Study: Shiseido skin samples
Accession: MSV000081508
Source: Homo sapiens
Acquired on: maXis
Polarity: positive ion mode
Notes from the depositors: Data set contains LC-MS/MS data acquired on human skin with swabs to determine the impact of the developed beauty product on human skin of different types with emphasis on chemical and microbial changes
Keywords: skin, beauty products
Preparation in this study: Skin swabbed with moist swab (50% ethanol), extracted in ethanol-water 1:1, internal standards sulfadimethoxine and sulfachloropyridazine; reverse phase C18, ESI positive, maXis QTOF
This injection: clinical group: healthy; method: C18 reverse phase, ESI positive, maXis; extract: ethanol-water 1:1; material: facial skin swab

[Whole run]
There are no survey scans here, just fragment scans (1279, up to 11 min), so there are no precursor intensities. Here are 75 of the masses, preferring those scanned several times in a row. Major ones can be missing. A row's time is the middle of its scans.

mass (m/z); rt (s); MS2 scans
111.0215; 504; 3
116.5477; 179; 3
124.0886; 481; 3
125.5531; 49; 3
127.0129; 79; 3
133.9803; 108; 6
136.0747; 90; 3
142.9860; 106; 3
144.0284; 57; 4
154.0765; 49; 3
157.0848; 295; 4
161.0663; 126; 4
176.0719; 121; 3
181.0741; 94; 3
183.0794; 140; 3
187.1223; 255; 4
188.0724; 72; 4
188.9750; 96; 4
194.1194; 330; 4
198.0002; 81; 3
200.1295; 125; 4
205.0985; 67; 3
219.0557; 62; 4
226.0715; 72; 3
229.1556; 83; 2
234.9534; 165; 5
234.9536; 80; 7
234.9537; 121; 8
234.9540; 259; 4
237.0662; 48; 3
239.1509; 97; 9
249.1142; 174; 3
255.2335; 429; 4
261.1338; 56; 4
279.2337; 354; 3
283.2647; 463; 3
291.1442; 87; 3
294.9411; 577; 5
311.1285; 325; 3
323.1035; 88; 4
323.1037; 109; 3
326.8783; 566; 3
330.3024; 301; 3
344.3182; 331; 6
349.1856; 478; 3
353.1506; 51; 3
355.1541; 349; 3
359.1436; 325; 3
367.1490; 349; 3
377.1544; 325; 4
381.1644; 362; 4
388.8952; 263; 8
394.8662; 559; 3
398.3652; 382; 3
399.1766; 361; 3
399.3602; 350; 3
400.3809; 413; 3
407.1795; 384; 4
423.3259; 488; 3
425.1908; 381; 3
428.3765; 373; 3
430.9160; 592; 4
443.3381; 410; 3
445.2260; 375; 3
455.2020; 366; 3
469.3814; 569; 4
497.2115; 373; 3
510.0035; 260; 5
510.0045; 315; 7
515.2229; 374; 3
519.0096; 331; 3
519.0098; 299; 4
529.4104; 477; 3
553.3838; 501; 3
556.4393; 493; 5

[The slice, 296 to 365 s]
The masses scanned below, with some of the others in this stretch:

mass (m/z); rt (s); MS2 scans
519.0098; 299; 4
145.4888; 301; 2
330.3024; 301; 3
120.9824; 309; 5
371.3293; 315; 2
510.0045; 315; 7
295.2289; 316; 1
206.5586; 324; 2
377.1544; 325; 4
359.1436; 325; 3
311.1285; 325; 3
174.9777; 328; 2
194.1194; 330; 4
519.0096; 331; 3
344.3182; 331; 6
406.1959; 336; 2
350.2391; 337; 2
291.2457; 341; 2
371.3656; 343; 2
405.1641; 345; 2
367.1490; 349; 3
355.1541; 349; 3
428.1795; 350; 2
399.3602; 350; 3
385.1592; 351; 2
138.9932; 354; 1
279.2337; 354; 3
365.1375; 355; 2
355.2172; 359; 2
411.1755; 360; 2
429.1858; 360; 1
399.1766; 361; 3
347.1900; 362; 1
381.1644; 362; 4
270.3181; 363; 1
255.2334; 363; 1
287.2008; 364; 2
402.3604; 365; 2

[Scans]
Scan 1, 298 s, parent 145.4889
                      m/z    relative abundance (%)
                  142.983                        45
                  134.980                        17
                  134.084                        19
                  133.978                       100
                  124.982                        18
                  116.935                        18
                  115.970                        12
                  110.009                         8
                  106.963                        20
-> Reads as inorganic or metal-containing ion.

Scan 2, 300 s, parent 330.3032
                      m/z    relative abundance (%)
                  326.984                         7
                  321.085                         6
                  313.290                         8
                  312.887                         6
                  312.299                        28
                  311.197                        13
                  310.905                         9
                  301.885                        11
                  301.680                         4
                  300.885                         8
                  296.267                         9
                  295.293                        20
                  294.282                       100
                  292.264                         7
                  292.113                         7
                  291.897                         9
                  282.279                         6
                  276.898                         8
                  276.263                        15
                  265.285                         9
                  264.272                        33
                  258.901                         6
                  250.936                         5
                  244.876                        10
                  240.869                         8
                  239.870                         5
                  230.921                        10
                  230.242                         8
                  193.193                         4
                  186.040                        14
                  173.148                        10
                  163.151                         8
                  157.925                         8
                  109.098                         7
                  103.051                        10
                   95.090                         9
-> Best ion formula, uncertain: C19H40NO3+.
Fragment ions:
- m/z 264.272 C18H34N+
- m/z 282.279 C18H36NO+ (CH4O2 lost)
- m/z 294.282 C19H36NO+ (2 H2O lost)

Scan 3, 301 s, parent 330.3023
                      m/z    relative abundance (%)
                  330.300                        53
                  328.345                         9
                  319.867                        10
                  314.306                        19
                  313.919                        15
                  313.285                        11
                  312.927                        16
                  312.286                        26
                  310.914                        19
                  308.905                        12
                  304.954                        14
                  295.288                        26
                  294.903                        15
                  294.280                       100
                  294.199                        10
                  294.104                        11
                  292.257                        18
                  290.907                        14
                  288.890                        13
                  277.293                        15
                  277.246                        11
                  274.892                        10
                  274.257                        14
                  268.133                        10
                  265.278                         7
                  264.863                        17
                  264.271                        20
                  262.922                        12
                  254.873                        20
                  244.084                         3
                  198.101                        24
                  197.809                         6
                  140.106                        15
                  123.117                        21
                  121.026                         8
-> Best ion formula, uncertain: C19H40NO3+.

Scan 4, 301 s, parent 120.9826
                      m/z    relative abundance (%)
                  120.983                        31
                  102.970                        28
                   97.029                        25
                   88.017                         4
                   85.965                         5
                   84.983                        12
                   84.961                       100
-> Reads as inorganic or metal-containing ion. This scan alone may not settle the call.

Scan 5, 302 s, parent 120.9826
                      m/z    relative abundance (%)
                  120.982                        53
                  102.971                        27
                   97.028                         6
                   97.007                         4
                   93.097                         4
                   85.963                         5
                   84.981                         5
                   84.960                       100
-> Reads as inorganic or metal-containing ion. This scan alone may not settle the call.

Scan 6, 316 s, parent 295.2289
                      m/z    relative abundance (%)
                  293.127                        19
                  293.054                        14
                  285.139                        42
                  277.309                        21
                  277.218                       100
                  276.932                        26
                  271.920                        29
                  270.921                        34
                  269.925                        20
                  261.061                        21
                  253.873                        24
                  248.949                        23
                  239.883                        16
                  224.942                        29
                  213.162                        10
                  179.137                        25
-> Best ion formula, uncertain: C18H31O3+. This scan alone may not settle the call. Some main peaks are unassigned, so the spectrum may be mixed.

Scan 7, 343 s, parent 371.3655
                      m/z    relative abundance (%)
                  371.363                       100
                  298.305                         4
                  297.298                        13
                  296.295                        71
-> Ranked ion formulas (unconfirmed): C22H47N2O2+ 0.11. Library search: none.

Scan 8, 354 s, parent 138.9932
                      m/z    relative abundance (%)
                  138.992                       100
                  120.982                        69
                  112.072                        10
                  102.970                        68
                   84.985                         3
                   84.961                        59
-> Reads as calcium adduct ion (CaCH7O5+).

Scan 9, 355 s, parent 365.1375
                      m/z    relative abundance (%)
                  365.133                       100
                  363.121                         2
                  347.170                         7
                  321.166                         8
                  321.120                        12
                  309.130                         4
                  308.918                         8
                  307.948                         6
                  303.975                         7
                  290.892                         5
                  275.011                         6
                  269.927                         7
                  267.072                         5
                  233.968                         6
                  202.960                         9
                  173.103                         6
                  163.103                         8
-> Best ion formula, uncertain: C20H22NaO5+. This ion alone may not settle the call.

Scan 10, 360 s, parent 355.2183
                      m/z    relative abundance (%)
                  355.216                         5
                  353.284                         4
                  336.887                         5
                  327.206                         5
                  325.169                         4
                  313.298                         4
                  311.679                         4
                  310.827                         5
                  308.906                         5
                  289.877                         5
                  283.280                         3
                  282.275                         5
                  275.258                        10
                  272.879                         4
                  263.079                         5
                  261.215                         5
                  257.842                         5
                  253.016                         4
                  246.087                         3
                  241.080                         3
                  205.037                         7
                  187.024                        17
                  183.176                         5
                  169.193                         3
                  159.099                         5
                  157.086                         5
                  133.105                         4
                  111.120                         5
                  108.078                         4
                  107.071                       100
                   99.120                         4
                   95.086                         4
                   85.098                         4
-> Tentatively 2-(2-dodecoxyethoxy)ethyl hydrogen sulfate, CCCCCCCCCCCCOCCOCCOS(=O)(=O)O or a related isomer (C16H34O6S, [M+H]+). This scan alone may not settle the call.
Fragment ions:
- m/z 95.086 C7H11+
- m/z 107.071 C4H11O3+
- m/z 157.086 C8H13O3+
- m/z 183.176 C12H23O+
- m/z 275.258 C16H35O3+ (SO3 lost)
- m/z 355.216 C16H35O6S+ (precursor)

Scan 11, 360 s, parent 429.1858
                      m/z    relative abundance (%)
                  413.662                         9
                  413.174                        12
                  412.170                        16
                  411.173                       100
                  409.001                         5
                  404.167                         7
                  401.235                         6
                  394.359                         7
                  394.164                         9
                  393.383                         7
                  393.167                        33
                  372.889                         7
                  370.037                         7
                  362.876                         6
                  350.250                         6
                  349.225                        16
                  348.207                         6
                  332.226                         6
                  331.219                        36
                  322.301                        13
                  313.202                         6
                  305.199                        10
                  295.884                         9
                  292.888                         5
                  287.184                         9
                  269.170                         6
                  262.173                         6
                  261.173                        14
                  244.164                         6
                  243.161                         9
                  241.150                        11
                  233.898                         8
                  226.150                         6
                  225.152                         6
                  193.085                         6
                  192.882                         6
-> Neutral losses: H2O to 411.173, 2 H2O to 393.167. Ranked ion formulas (unconfirmed): C23H29N2O4S+ 0.18. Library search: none.

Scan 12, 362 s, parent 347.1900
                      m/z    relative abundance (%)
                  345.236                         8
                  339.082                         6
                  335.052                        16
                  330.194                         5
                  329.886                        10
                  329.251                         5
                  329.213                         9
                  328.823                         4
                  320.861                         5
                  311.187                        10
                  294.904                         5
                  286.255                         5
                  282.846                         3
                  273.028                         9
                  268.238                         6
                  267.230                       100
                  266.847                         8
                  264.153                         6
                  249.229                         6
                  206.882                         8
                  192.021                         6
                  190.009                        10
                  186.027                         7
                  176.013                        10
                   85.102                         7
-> Neutral losses: SO3 to 267.230. Small ions: 85.102 C6H13+. No confident formula. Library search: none.

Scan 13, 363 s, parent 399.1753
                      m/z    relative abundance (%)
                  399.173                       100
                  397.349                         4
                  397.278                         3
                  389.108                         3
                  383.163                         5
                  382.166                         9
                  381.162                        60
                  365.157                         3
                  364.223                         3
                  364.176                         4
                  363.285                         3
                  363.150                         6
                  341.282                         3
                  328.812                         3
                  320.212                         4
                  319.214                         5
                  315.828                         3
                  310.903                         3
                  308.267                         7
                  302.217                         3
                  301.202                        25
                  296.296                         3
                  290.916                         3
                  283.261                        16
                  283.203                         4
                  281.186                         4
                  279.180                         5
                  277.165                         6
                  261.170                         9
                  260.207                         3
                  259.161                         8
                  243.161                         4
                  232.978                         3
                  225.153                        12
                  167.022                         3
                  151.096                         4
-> Neutral losses: H2O to 381.162. Ranked ion formulas (unconfirmed): C22H27N2O3S+ 0.30. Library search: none.

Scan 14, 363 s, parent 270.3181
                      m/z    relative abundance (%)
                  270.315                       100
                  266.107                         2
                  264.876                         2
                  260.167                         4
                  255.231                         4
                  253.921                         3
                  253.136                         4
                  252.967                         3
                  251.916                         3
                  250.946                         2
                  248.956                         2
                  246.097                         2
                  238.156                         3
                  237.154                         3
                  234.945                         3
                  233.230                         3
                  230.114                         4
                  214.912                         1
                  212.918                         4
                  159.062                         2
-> Best ion formula, uncertain: C18H40N+. This scan alone may not settle the call.

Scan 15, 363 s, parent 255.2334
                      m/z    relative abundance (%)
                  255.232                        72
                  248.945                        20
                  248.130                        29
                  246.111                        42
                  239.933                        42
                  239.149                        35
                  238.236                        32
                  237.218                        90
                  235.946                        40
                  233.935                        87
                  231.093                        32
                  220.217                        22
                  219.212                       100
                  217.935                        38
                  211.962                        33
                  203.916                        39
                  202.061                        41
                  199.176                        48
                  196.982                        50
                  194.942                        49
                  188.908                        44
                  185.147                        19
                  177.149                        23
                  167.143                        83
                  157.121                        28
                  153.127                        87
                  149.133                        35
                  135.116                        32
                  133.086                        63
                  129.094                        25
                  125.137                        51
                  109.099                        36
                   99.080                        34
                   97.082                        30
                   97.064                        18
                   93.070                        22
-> Best ion formula, uncertain: C16H31O2+. Some main peaks are unassigned, so the spectrum may be mixed.

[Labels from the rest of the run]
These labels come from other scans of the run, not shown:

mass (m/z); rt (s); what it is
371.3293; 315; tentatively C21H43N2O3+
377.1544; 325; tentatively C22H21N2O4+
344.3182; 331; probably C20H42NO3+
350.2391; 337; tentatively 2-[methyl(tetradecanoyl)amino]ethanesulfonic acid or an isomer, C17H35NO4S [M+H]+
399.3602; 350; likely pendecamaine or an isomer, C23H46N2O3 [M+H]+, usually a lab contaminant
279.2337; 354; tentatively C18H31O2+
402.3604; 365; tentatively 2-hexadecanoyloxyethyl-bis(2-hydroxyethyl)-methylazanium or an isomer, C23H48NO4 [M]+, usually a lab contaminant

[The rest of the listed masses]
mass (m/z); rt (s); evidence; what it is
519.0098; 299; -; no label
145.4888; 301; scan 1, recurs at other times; probably an inorganic or metal-containing ion (perhaps background, or a peak's tail)
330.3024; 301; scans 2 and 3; tentatively C19H40NO3+
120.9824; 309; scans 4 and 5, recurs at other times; probably an inorganic or metal-containing ion (perhaps background, or a peak's tail)
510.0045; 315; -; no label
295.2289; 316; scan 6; tentatively C18H31O3+ (the spectrum may be mixed)
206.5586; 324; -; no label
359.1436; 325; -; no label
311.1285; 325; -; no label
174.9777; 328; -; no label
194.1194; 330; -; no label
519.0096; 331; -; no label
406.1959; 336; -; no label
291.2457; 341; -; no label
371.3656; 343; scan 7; no label
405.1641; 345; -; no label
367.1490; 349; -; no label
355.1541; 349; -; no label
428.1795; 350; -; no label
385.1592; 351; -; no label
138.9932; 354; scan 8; probably a calcium adduct ion
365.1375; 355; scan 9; tentatively C20H22NaO5+
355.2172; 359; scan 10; tentatively 2-(2-dodecoxyethoxy)ethyl hydrogen sulfate or an isomer, C16H34O6S [M+H]+, usually a lab contaminant
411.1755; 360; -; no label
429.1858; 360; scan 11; no label
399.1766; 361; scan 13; no label
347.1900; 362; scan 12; no label
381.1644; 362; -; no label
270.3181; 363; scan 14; tentatively C18H40N+
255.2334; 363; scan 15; tentatively C16H31O2+ (the spectrum may be mixed)
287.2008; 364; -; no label